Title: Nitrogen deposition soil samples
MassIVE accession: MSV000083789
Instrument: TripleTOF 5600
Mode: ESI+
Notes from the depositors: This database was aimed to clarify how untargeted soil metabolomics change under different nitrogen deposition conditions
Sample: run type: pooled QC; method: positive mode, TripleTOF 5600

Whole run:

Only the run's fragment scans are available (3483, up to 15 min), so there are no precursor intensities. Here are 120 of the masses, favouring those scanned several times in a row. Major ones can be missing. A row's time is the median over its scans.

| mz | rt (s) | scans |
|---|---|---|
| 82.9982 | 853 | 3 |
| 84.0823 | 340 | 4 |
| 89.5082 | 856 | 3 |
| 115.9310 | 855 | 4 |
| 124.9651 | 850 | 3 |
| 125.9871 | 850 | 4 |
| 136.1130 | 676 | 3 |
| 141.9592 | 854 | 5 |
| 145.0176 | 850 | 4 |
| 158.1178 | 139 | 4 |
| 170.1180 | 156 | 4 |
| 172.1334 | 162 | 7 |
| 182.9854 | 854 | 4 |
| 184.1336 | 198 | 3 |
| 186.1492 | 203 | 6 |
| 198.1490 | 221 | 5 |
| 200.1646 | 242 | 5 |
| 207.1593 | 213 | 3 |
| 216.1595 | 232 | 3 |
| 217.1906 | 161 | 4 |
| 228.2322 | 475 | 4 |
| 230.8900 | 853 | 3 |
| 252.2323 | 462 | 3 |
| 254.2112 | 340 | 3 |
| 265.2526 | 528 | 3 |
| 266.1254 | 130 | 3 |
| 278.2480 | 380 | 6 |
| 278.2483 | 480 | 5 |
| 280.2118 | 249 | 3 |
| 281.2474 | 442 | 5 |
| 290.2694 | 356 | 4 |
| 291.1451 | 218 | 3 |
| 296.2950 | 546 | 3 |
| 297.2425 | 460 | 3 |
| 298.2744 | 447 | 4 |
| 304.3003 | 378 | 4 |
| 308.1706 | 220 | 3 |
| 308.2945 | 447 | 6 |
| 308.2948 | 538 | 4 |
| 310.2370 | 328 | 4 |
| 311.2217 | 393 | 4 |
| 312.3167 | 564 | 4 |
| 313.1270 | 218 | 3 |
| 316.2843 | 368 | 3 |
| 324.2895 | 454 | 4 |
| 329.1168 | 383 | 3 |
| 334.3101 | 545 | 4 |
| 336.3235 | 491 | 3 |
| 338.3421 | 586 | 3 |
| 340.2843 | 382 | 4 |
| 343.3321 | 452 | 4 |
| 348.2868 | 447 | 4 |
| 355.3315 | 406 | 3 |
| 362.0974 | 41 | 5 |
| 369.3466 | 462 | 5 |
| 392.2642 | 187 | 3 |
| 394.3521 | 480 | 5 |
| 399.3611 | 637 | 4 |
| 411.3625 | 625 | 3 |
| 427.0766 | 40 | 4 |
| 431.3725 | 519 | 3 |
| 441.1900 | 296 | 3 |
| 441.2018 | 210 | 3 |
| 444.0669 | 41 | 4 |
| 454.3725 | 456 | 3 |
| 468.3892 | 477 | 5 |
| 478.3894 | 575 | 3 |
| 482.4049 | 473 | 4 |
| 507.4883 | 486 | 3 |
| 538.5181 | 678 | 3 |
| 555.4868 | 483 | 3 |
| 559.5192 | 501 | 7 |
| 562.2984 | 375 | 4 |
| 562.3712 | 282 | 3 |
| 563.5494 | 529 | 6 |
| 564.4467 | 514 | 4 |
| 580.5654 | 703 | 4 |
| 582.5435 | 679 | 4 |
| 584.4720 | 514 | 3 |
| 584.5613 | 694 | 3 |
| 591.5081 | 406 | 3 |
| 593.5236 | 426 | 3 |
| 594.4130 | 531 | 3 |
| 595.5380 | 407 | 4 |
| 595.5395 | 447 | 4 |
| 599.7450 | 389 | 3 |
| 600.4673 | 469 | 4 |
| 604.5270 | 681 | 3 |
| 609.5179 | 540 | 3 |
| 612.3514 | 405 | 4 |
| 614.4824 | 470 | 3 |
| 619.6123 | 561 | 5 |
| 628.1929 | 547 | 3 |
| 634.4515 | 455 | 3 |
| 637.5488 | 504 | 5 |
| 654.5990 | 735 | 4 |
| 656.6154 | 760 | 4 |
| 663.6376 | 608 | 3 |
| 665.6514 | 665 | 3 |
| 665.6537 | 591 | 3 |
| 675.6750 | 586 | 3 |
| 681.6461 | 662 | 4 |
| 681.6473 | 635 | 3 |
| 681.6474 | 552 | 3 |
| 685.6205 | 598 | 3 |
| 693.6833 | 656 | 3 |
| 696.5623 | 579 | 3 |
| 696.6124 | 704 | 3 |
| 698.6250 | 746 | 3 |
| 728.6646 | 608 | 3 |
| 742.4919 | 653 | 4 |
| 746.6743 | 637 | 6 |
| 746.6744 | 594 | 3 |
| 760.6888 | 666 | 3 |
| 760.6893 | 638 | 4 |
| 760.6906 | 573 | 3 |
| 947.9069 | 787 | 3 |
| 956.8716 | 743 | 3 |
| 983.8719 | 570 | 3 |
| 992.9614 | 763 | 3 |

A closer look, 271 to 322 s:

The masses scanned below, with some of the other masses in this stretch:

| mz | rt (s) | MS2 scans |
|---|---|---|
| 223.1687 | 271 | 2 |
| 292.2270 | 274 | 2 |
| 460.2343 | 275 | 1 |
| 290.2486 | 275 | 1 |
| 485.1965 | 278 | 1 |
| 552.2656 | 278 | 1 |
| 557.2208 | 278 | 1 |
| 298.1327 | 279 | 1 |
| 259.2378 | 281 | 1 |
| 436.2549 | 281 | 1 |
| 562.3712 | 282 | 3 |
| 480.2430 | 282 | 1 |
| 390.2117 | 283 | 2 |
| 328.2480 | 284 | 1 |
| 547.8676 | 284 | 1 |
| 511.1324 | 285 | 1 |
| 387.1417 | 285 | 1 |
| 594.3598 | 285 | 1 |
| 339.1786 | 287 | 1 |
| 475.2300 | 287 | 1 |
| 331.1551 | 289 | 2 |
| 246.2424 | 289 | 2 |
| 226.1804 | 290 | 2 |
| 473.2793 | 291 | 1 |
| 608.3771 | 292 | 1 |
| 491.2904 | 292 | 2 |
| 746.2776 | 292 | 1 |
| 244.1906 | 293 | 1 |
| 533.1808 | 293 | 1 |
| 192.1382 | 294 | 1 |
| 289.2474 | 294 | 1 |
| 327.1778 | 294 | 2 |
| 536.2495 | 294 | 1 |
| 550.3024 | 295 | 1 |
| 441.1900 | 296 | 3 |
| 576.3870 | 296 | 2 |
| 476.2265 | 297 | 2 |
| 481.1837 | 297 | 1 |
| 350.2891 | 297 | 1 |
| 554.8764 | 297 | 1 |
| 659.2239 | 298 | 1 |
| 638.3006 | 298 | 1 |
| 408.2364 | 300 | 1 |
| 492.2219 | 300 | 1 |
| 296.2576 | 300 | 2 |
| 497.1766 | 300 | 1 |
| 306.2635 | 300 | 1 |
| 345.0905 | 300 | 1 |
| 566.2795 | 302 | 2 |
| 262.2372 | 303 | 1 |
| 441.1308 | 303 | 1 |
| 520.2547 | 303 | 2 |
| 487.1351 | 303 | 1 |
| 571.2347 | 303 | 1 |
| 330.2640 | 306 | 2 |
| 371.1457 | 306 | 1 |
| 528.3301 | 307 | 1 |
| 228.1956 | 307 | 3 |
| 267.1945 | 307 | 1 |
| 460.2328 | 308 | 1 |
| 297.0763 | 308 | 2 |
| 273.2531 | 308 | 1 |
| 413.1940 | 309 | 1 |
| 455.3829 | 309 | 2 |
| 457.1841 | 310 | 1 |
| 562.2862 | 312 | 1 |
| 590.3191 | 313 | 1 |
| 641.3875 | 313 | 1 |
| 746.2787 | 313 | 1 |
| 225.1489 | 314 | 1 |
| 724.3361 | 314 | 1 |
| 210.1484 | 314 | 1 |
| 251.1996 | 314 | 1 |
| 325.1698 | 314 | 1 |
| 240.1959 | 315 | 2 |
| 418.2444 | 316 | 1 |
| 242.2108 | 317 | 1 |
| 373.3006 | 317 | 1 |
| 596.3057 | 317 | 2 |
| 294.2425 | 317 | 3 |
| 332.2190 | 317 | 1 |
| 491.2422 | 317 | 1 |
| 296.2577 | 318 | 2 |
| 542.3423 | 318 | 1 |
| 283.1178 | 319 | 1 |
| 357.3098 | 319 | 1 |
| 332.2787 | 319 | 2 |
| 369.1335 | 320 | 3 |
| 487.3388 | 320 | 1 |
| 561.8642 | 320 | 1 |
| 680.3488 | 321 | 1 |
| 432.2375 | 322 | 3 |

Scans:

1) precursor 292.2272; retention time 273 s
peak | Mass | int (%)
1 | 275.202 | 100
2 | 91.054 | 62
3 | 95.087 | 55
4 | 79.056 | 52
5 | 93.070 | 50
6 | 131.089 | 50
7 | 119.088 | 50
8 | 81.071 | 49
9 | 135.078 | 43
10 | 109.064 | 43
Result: The ion is C18H30NO2+.
Assigned peaks:
  79.056 C6H7+
  81.071 C6H9+
  91.054 C7H7+
  93.070 C7H9+ (loss of C11H21NO2)
  95.087 C7H11+ (loss of C11H19NO2)
  109.064 C7H9O+ (loss of C11H21NO)
  275.202 C18H27O2+ (loss of NH3)

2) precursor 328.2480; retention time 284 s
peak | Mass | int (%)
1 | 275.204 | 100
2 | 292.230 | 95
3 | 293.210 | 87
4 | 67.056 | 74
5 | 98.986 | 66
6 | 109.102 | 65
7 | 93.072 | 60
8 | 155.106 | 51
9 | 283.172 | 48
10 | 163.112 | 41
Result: The ion is C18H34NO4+.
Assigned peaks:
  67.056 C5H7+
  93.072 C7H9+
  109.102 C8H13+
  155.106 C9H15O2+ (loss of C9H19NO2)
  163.112 C11H15O+
  275.204 C18H27O2+ (loss of 2 H2O + NH3)
  292.230 C18H30NO2+ (loss of 2 H2O)
  293.210 C18H29O3+ (loss of H2O + NH3)

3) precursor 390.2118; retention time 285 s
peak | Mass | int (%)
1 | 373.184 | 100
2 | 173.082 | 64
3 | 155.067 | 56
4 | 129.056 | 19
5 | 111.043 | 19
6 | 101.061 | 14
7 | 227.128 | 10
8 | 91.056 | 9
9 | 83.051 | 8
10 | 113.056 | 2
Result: Likely formula C18H28O8 ([M+NH4]+, ion C18H32NO8+). Class: Carboxylic acids and derivatives.
Candidates for C18H28O8 [M+NH4]+, with the chance of each:
  O=C1CCCCC(=O)OCCOC(=O)CCCCC(=O)OCCCCO1 (in silico), p=11%
  other, p=89%
Assigned peaks:
  83.051 C5H7O+
  91.056 C7H7+
  101.061 C5H9O2+
  111.043 C6H7O2+
  129.056 C6H9O3+
  173.082 C8H13O4+
  227.128 C12H19O4+ (loss of C6H13NO4)
  373.184 C18H29O8+ (loss of NH3)

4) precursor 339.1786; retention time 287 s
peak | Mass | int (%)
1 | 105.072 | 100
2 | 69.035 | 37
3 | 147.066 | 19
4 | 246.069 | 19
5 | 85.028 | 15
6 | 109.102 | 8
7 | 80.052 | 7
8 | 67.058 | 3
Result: Tentative formulas, best first: C18H27O6+, score 0.40; C16H28NaO6+, score 0.09. By mass alone: 69.035 C4H5O+.

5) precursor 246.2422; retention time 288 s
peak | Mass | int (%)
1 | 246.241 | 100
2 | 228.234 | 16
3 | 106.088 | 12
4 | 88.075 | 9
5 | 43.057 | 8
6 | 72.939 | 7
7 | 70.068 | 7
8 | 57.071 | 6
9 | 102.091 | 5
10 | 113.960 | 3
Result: The ion is C14H32NO2+.
Assigned peaks:
  57.071 C4H9+ (loss of C10H23NO2)
  228.234 C14H30NO+ (loss of H2O)
  246.241 precursor

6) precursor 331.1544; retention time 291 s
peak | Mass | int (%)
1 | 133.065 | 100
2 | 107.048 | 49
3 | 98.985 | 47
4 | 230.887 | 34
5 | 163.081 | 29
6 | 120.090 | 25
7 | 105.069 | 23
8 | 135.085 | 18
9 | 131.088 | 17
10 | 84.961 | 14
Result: The ion is C19H23O5+.
Assigned peaks:
  105.069 C8H9+
  107.048 C7H7O+
  131.088 C10H11+
  133.065 C9H9O+ (loss of C10H14O4)

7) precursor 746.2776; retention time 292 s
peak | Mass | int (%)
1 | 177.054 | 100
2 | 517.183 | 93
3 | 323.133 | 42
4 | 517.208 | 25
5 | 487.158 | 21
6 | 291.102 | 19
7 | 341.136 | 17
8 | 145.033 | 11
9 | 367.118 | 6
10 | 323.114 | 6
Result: Likely formula C40H40O13 ([M+NH4]+, ion C40H44NO13+).
Candidates for C40H40O13 [M+NH4]+, with the chance of each:
  COc1cc(C=CC(=O)OCCC(O)c2cc(OC)c3c(c2)C(COC(=O)C=Cc2ccc(O)c(OC)c2)C(c2ccc(O)c(OC)c2)O3)ccc1O (in silico), p=10%
  other, p=90%
Assigned peaks:
  177.054 C10H9O3+
  291.102 C19H15O3+
  323.114 C16H19O7+
  323.133 C13H23O9+
  367.118 C21H19O6+
  487.158 C25H27O10+
  517.183 C30H29O8+

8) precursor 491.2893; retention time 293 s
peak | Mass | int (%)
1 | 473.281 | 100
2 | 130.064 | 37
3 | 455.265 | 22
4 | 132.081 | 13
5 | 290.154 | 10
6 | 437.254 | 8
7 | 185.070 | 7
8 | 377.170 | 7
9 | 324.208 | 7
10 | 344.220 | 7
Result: Likely formula C30H38N2O4 ([M+H]+, ion C30H39N2O4+).
Assigned peaks:
  130.064 C9H8N+
  132.081 C9H10N+
  290.154 C20H20NO+
  344.220 C21H30NO3+ (loss of C9H9NO)
  473.281 C30H37N2O3+ (loss of H2O)

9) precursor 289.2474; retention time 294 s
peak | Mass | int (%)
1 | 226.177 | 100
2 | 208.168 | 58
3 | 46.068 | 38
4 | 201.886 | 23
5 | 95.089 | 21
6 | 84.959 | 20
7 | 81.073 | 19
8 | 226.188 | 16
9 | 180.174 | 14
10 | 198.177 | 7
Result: The ion is C15H33N2O3+. A better scan would help confirm this.

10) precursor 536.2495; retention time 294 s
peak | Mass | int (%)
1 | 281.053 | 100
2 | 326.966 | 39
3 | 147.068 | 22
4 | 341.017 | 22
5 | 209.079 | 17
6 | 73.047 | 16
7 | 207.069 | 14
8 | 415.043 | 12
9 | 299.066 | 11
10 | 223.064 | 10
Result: Likely siloxane background ion.

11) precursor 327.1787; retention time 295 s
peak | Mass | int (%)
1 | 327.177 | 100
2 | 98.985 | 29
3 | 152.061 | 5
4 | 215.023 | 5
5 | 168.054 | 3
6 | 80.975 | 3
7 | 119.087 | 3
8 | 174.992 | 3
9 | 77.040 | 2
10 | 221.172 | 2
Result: Ion formula probably C15H28NaO6+. This ion alone may not settle the call.
Assigned peaks:
  77.040 C6H5+
  119.087 C9H11+
  327.177 precursor

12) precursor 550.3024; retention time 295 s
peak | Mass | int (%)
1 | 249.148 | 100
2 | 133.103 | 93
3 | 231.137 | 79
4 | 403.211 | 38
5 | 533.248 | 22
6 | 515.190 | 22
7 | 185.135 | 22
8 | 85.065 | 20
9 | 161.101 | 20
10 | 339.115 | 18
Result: Likely formula C29H40O9 ([M+NH4]+, ion C29H44NO9+).
Candidates for C29H40O9 [M+NH4]+, with the chance of each:
  Roridin A, CC1=CC2OC3CC4OC(=O)C=CC=CC(C(C)O)OCCC(C)C(O)C(=O)OCC2(CC1)C4(C)C31CO1, p=32%
  Miotoxin D, CC1=CC2OC3CC4OC(=O)C=CC=CC(C(C)O)OCC(O)C(C)CC(=O)OCC2(CC1)C4(C)C31CO1, p=8%
  COCC1C=CC=CC(=O)OC2CC3OC4C=C(C)CCC4(COC(=O)C(O)C(C)CCO1)C2(C)C31CO1, p=5%
  other, p=55%
Assigned peaks:
  85.065 C5H9O+
  133.103 C10H13+
  185.135 C14H17+
  231.137 C15H19O2+
  249.148 C15H21O3+
  403.211 C23H31O6+ (loss of C6H13NO3)

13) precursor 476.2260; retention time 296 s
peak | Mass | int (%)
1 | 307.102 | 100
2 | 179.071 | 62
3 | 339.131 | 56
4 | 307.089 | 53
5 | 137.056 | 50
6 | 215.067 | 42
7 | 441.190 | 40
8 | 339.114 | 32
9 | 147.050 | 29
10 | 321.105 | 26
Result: Ion formula probably C23H35NNaO8+. This ion alone may not settle the call.
Assigned peaks:
  137.056 C6H10NaO2+
  179.071 C10H11O3+
  215.067 C11H12NaO3+

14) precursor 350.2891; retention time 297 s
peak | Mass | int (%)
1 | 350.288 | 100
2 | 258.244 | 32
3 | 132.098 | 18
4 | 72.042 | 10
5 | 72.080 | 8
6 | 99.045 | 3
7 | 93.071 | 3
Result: By mass alone: 93.071 C7H9+, 72.080 C4H10N+.

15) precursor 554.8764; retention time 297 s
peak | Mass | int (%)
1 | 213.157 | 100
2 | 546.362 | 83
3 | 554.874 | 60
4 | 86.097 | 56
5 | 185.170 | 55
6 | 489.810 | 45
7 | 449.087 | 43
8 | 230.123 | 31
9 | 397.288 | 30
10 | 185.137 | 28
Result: By mass alone: 86.097 C5H12N+. Possible markers: 86.097 (leucine or isoleucine immonium).

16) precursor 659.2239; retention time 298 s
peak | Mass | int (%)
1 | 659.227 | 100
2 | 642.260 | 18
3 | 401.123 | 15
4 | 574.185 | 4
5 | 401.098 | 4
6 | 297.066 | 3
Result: Ion formula probably C28H44KO15+. This ion alone may not settle the call.
Assigned peaks:
  297.066 C19H14KO+
  401.098 C13H21O14+
  401.123 C16H26KO9+
  659.227 precursor

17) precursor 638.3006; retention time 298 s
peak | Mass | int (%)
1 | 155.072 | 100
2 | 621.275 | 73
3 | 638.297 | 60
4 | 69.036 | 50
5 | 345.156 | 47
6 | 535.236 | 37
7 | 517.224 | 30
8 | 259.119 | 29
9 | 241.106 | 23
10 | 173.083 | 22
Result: Likely CC(O)CC(=O)OC(C)CC(=O)OC(C)CC(=O)OC(C)CC(=O)OC(C)CC(=O)OC(C)CC(=O)OC(C)CC(=O)O (C28H44O15, [M+NH4]+).
Candidates for C28H44O15 [M+NH4]+, with the chance of each:
  CC(O)CC(=O)OC(C)CC(=O)OC(C)CC(=O)OC(C)CC(=O)OC(C)CC(=O)OC(C)CC(=O)OC(C)CC(=O)O, p=71%
  other, p=29%
Assigned peaks:
  155.072 C8H11O3+
  173.083 C8H13O4+
  241.106 C12H17O5+
  259.119 C12H19O6+
  345.156 C16H25O8+
  517.224 C24H37O12+ (loss of C4H11NO3)
  535.236 C24H39O13+ (loss of C4H9NO2)
  621.275 C28H45O15+ (loss of NH3)
  638.297 precursor

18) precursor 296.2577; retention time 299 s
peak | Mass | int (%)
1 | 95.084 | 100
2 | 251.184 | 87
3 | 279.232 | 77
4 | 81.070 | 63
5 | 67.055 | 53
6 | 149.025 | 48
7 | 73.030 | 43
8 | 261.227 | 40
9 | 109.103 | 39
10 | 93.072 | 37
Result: The ion is C18H34NO2+.
Assigned peaks:
  67.055 C5H7+
  73.030 C3H5O2+
  81.070 C6H9+
  93.072 C7H9+
  95.084 C7H11+
  109.103 C8H13+ (loss of C10H21NO2)
  279.232 C18H31O2+ (loss of NH3)

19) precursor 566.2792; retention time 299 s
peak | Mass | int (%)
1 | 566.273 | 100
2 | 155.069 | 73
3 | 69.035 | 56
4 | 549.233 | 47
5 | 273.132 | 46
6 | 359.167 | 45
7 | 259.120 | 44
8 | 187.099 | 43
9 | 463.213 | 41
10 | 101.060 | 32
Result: No annotation.

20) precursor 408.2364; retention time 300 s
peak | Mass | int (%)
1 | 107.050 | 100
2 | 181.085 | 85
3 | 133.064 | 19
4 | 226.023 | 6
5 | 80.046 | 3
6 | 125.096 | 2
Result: Ion formula probably C22H34NO6+.
Assigned peaks:
  107.050 C7H7O+
  133.064 C9H9O+
  181.085 C10H13O3+

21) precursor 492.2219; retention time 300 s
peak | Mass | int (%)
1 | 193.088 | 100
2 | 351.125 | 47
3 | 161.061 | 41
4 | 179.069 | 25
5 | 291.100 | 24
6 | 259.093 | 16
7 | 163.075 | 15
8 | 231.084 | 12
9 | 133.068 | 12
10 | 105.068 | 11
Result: The ion is C25H34NO9+. A better scan would help confirm this.
Assigned peaks:
  105.068 C8H9+
  161.061 C10H9O2+
  163.075 C10H11O2+

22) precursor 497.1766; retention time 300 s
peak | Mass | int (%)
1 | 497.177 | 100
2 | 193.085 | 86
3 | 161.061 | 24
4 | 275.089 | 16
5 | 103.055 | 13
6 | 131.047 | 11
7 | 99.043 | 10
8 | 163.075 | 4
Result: Likely formula C25H30O9 ([M+Na]+, ion C25H30NaO9+).
Candidates for C25H30O9 [M+Na]+, with the chance of each:
  COc1cc(C(OC)C(COC(C)=O)Oc2ccc(C=CCOC(C)=O)cc2OC)ccc1O (in silico), p=6%
  COCC=Cc1ccc(OC(COC(C)=O)C(OC(C)=O)c2ccc(O)c(OC)c2)c(OC)c1 (in silico), p=3%
  COc1ccc(C(OC(C)=O)C(COC(C)=O)Oc2ccc(C(C)OC(C)=O)cc2)cc1OC, p=3%
  other, p=88%
Assigned peaks:
  103.055 C8H7+
  131.047 C7H8NaO+
  161.061 C10H9O2+
  163.075 C10H11O2+
  497.177 precursor

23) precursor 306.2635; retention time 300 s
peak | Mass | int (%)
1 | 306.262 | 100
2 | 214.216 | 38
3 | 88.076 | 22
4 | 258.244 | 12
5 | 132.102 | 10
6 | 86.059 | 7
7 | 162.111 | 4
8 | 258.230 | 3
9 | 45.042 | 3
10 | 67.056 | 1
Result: Ion formula probably C16H36NO4+.
Candidates for C16H35NO4 [M+H]+, with the chance of each:
  3-[decyl(2,3-dihydroxypropyl)amino]propane-1,2-diol, CCCCCCCCCCN(CC(O)CO)CC(O)CO, p=9%
  CCCCCCCCCC[N+]([O-])(CCO)CCOCCO (in silico), p=6%
  other, p=85%
Assigned peaks:
  86.059 C4H8NO+
  88.076 C4H10NO+
  132.102 C6H14NO2+ (loss of C10H22O2)
  214.216 C13H28NO+ (loss of C3H8O3)
  258.244 C15H32NO2+ (loss of CH4O2)
  306.262 precursor

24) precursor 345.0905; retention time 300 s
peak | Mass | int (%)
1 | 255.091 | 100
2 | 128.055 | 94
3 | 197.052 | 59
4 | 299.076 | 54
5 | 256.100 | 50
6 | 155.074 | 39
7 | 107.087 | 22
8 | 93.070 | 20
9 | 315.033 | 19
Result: Tentative formulas, best first: C17H17N2O4S+, score 0.46. By mass alone: 107.087 C8H11+.

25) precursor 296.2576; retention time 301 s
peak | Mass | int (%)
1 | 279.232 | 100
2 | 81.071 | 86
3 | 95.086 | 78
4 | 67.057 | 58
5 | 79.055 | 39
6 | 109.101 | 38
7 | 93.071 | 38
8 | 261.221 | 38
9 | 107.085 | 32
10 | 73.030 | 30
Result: The ion is C18H34NO2+.
Assigned peaks:
  73.030 C3H5O2+
  79.055 C6H7+
  81.071 C6H9+
  93.071 C7H9+
  95.086 C7H11+
  107.085 C8H11+ (loss of C10H23NO2)
  109.101 C8H13+ (loss of C10H21NO2)
  261.221 C18H29O+ (loss of H2O + NH3)
  279.232 C18H31O2+ (loss of NH3)

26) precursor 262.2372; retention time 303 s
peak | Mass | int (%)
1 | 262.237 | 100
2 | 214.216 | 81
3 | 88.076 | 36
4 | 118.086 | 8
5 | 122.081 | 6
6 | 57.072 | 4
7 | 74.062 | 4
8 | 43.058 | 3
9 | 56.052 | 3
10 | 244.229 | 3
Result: [M+H]+ of C14H31NO3; a weak lead is N,N-bis(2-hydroxyethyl)decan-1-amine oxide, CCCCCCCCCC[N+]([O-])(CCO)CCO or something close to it.
Assigned peaks:
  88.076 C4H10NO+ (loss of C10H22O2)
  118.086 C5H12NO2+ (loss of C9H20O)
  122.081 C4H12NO3+ (loss of C10H20)
  214.216 C13H28NO+ (loss of CH4O2)
  262.237 precursor

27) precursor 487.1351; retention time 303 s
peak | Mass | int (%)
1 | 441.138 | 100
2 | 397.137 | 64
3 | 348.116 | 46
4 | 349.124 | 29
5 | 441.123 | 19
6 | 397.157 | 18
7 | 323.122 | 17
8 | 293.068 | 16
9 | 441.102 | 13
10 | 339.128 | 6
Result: Tentative formulas, best first: C23H23N2O10+, score 0.08.

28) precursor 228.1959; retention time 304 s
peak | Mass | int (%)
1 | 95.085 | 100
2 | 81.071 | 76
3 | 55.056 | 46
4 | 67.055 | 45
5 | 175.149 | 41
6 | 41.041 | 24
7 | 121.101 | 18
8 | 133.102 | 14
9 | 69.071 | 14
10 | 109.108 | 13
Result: The ion is C13H26NO2+.
Assigned peaks:
  55.056 C4H7+ (loss of C9H19NO2)
  67.055 C5H7+ (loss of C8H19NO2)
  69.071 C5H9+ (loss of C8H17NO2)
  81.071 C6H9+ (loss of C7H17NO2)
  95.085 C7H11+ (loss of C6H15NO2)
  121.101 C9H13+
  133.102 C10H13+
  175.149 C13H19+ (loss of 2 H2O + NH3)

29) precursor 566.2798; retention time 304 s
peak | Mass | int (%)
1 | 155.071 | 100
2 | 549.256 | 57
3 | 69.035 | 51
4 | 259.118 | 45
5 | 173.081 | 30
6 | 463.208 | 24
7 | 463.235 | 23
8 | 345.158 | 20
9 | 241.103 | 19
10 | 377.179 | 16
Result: The ion is C25H44NO13+.
Assigned peaks:
  69.035 C4H5O+
  155.071 C8H11O3+
  173.081 C8H13O4+
  241.103 C19H13+
  259.118 C12H19O6+
  345.158 C16H25O8+
  377.179 C17H29O9+ (loss of C8H15NO4)
  463.235 C18H39O13+ (loss of C7H5N)
  549.256 C25H41O13+ (loss of NH3)

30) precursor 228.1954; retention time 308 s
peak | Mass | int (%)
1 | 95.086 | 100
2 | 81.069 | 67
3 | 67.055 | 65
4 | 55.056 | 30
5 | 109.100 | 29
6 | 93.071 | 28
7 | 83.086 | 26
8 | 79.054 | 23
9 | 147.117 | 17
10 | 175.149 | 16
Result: The ion is C13H26NO2+.
Assigned peaks:
  55.056 C4H7+ (loss of C9H19NO2)
  67.055 C5H7+ (loss of C8H19NO2)
  79.054 C6H7+
  81.069 C6H9+ (loss of C7H17NO2)
  83.086 C6H11+ (loss of C7H15NO2)
  93.071 C7H9+
  95.086 C7H11+ (loss of C6H15NO2)
  109.100 C8H13+ (loss of C5H13NO2)
  147.117 C11H15+
  175.149 C13H19+ (loss of 2 H2O + NH3)

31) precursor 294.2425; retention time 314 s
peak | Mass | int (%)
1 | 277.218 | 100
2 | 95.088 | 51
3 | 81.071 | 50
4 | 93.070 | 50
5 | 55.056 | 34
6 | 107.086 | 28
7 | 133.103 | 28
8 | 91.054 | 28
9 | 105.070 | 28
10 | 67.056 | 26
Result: The ion is C18H32NO2+.
Assigned peaks:
  55.056 C4H7+
  81.071 C6H9+
  91.054 C7H7+
  93.070 C7H9+
  95.088 C7H11+ (loss of C11H21NO2)
  105.070 C8H9+ (loss of C10H23NO2)
  107.086 C8H11+ (loss of C10H21NO2)
  133.103 C10H13+ (loss of C8H19NO2)
  277.218 C18H29O2+ (loss of NH3)

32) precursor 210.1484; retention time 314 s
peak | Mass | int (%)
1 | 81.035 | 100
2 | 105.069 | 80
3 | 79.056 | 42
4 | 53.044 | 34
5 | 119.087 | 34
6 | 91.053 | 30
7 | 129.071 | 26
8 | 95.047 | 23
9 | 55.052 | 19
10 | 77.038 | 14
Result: The ion is C12H20NO2+.
Assigned peaks:
  77.038 C6H5+ (loss of C6H15NO2)
  79.056 C6H7+ (loss of C6H13NO2)
  81.035 C5H5O+ (loss of C7H15NO)
  91.053 C7H7+ (loss of C5H13NO2)
  105.069 C8H9+ (loss of C4H11NO2)
  119.087 C9H11+ (loss of C3H9NO2)
  129.071 C10H9+

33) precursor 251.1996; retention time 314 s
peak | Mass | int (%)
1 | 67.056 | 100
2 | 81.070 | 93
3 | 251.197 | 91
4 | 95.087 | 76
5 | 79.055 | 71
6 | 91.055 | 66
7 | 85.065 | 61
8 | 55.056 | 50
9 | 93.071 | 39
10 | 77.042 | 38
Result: Tentative formulas, best first: C16H27O2+, score 0.61. If C16H27O2+: fragment formulas: 95.087 C7H11+, 93.071 C7H9+, 91.055 C7H7+, 85.065 C5H9O+, 81.070 C6H9+, 79.055 C6H7+, 67.056 C5H7+, 55.056 C4H7+.

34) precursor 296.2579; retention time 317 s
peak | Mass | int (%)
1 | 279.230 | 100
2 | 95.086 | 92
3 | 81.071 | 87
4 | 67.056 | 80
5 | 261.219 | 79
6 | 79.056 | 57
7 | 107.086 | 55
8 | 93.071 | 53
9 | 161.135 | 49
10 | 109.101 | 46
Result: The ion is C18H34NO2+.
Assigned peaks:
  79.056 C6H7+
  81.071 C6H9+
  93.071 C7H9+
  95.086 C7H11+
  107.086 C8H11+ (loss of C10H23NO2)
  109.101 C8H13+ (loss of C10H21NO2)
  279.230 C18H31O2+ (loss of NH3)

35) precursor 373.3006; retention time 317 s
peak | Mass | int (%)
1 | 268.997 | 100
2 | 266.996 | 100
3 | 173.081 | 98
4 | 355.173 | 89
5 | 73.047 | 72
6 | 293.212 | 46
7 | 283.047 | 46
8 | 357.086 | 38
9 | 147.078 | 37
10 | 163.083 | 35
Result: Not annotated.

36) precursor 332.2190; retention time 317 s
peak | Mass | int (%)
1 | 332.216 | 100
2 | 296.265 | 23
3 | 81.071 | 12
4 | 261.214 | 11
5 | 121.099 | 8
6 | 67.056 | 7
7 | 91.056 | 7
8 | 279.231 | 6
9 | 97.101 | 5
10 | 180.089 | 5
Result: By mass alone: 97.101 C7H13+, 81.071 C6H9+, 67.056 C5H7+.

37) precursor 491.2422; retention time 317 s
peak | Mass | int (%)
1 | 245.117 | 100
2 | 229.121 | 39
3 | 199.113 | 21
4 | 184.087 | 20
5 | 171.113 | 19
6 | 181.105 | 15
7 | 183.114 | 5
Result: The ion is C30H35O6+.
Assigned peaks:
  199.113 C14H15O+
  229.121 C15H17O2+
  245.117 C15H17O3+

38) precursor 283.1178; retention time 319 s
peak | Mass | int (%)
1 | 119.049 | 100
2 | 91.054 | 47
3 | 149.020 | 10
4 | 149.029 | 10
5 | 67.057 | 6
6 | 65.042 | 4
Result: Ion formula probably C14H19O6+.
Assigned peaks:
  91.054 C7H7+ (loss of C7H12O6)
  119.049 C8H7O+ (loss of C6H12O5)

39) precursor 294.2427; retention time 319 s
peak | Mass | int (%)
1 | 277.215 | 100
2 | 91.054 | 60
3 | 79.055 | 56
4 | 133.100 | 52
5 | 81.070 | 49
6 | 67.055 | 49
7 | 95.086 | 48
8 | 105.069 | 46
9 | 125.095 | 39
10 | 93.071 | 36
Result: The ion is C18H32NO2+.
Assigned peaks:
  67.055 C5H7+
  79.055 C6H7+
  81.070 C6H9+
  91.054 C7H7+
  93.071 C7H9+
  95.086 C7H11+ (loss of C11H21NO2)
  105.069 C8H9+ (loss of C10H23NO2)
  125.095 C8H13O+ (loss of C10H19NO)
  133.100 C10H13+ (loss of C8H19NO2)
  277.215 C18H29O2+ (loss of NH3)

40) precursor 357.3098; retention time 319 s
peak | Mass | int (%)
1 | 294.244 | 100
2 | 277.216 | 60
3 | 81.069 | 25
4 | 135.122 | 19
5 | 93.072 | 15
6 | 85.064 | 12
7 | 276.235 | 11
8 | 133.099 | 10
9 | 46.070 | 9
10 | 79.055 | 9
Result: Tentative formulas, best first: C20H41N2O3+, score 0.27. By mass alone: 93.072 C7H9+, 79.055 C6H7+.

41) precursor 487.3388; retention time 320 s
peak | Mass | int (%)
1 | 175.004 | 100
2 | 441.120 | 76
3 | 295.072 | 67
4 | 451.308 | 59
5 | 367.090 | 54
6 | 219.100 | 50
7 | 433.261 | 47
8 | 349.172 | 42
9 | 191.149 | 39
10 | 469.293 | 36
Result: Unassigned.

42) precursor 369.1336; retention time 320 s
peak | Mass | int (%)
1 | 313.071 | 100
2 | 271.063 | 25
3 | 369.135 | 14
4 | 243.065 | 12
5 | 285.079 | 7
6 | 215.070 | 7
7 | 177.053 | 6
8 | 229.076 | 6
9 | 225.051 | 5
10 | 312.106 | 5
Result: Likely formula C21H20O6 ([M+H]+, ion C21H21O6+).
Candidates for C21H20O6 [M+H]+, with the chance of each:
  Glycycoumarin, COc1c(CC=C(C)C)c(O)cc2oc(=O)c(-c3ccc(O)cc3O)cc12, p=29%
  Glicoricone, COc1c(CC=C(C)C)c(O)cc(O)c1-c1coc2cc(O)ccc2c1=O, p=8%
  7-O-Methylluteone, COc1cc2occ(-c3ccc(O)cc3O)c(=O)c2c(O)c1CC=C(C)C, p=6%
  COc1cc(O)c(CC=C(C)C)c(O)c1-c1coc2cc(O)ccc2c1=O (in silico), p=5%
  COc1cc(-c2coc3c(CC=C(C)C)c(O)ccc3c2=O)c(O)cc1O (in silico), p=4%
  other, p=48%
Assigned peaks:
  177.053 C10H9O3+ (loss of C11H12O3)
  215.070 C13H11O3+ (loss of C8H10O3)
  243.065 C14H11O4+ (loss of C7H10O2)
  271.063 C15H11O5+ (loss of C6H10O)
  285.079 C16H13O5+ (loss of C5H8O)
  313.071 C17H13O6+ (loss of C4H8)
  369.135 precursor

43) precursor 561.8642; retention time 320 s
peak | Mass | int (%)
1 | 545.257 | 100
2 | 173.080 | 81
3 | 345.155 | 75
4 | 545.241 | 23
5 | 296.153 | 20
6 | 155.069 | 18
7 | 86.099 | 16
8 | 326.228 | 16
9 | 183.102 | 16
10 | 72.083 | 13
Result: By mass alone: 86.099 C5H12N+, 72.083 C4H10N+. Possible markers: 86.099 (leucine or isoleucine immonium).

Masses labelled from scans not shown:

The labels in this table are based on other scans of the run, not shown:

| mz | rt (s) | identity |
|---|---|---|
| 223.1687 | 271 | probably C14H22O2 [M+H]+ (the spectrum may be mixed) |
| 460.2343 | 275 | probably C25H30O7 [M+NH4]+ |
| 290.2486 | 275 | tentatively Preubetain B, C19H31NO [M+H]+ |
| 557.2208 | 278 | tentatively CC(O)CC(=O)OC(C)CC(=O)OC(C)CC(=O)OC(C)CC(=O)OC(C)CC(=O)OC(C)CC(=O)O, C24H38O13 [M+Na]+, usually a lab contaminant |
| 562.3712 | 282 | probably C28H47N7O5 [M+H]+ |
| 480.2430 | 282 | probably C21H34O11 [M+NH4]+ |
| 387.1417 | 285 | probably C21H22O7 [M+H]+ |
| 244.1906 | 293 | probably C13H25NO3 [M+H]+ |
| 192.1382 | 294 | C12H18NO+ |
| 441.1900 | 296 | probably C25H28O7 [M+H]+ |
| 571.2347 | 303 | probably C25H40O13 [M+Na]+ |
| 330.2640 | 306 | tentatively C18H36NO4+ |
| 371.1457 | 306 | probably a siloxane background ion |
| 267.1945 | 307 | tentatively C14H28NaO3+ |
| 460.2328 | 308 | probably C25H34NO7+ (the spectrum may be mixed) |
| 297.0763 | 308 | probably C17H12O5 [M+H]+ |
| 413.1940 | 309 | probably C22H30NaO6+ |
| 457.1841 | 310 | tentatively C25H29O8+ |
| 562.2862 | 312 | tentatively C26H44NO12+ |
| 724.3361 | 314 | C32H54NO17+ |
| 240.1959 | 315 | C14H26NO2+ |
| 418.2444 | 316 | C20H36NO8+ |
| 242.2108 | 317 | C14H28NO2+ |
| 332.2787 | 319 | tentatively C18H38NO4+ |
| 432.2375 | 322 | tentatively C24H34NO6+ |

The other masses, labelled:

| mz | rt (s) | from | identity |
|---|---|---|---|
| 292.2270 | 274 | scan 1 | C18H30NO2+ |
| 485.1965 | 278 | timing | probably [M+Na]+ of the molecule that gives 480.2430 (C21H34O11) |
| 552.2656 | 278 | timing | probably [M+NH4]+ of the molecule that gives 557.2208 (C24H38O13), usually a lab contaminant |
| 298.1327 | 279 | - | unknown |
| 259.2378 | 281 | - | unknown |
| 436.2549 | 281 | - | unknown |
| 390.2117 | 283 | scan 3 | probably C18H28O8 [M+NH4]+ |
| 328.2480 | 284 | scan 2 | C18H34NO4+ |
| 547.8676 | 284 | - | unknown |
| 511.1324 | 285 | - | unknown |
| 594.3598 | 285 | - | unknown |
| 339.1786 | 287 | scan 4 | unknown |
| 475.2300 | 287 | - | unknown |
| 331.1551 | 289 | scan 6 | C19H23O5+ |
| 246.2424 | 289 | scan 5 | C14H32NO2+ |
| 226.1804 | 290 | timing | probably [M+H-H2O]+ of the molecule that gives 244.1906 (C13H25NO3) |
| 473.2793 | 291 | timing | probably [M+H-H2O]+ of the molecule that gives 491.2904 (C30H38N2O4) |
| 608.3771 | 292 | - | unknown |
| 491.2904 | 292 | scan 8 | probably C30H38N2O4 [M+H]+ |
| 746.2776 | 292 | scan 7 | probably C40H40O13 [M+NH4]+ |
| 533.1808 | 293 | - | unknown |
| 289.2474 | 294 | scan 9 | probably C15H33N2O3+ |
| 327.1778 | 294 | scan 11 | tentatively C15H28NaO6+ |
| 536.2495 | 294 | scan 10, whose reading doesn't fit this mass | unknown |
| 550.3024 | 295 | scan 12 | probably C29H40O9 [M+NH4]+ |
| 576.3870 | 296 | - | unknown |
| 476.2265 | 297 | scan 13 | tentatively C23H35NNaO8+ |
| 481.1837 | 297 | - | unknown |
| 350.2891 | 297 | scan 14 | unknown |
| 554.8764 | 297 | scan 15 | unknown |
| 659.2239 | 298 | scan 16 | tentatively C28H44KO15+ |
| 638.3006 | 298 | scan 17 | likely CC(O)CC(=O)OC(C)CC(=O)OC(C)CC(=O)OC(C)CC(=O)OC(C)CC(=O)OC(C)CC(=O)OC(C)CC(=O)O, C28H44O15 [M+NH4]+, usually a lab contaminant |
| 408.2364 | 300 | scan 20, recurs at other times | tentatively C22H34NO6+ (perhaps background, or a peak's tail) |
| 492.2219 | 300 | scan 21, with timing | probably [M+NH4]+ of the molecule that gives 497.1766 (C25H30O9) |
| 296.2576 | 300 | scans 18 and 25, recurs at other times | C18H34NO2+ (perhaps background, or a peak's tail) |
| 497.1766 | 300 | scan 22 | probably C25H30O9 [M+Na]+ |
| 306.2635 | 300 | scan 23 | tentatively C16H36NO4+ |
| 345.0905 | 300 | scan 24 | unknown |
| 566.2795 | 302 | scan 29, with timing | probably [M+NH4]+ of the molecule that gives 571.2347 (C25H40O13) |
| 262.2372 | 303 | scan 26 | tentatively N,N-bis(2-hydroxyethyl)decan-1-amine oxide or an isomer, C14H31NO3 [M+H]+, usually a lab contaminant |
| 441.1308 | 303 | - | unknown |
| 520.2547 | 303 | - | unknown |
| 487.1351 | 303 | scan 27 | unknown |
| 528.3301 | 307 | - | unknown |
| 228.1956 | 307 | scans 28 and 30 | C13H26NO2+ |
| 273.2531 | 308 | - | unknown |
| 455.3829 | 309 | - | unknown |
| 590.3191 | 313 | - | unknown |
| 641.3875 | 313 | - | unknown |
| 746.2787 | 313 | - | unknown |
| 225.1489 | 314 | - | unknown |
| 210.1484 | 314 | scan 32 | C12H20NO2+ |
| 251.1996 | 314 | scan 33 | unknown |
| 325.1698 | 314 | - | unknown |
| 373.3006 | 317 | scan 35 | unknown |
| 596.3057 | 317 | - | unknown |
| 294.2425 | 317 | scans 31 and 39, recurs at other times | C18H32NO2+ (perhaps background, or a peak's tail) |
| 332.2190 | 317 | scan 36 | unknown |
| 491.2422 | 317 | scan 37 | C30H35O6+ |
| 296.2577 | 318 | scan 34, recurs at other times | C18H34NO2+ (perhaps background, or a peak's tail) |
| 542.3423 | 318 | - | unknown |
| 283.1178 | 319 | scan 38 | tentatively C14H19O6+ |
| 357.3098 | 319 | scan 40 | unknown |
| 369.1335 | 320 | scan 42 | probably C21H20O6 [M+H]+ |
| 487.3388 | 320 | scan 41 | unknown |
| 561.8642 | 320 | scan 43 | unknown |
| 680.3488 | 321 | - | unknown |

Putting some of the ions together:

- At 278 s, 2 masses probably come from one molecule, tentatively CC(O)CC(=O)OC(C)CC(=O)OC(C)CC(=O)OC(C)CC(=O)OC(C)CC(=O)OC(C)CC(=O)O (C24H38O13), usually a lab contaminant: 557.2208 [M+Na]+ and 552.2656 [M+NH4]+.
- At 282 s, 2 masses probably come from one molecule, C21H34O11: 480.2430 [M+NH4]+ and 485.1965 [M+Na]+.
- At 292 s, 2 masses probably come from one molecule, C30H38N2O4: 491.2904 [M+H]+ and 473.2793 [M+H-H2O]+.
- At 293 s, 2 masses probably come from one molecule, C13H25NO3: 244.1906 [M+H]+ and 226.1804 [M+H-H2O]+.
- At 300 s, 2 masses probably come from one molecule, C25H30O9: 497.1766 [M+Na]+ and 492.2219 [M+NH4]+.
- At 303 s, 2 masses probably come from one molecule, C25H40O13: 571.2347 [M+Na]+ and 566.2795 [M+NH4]+.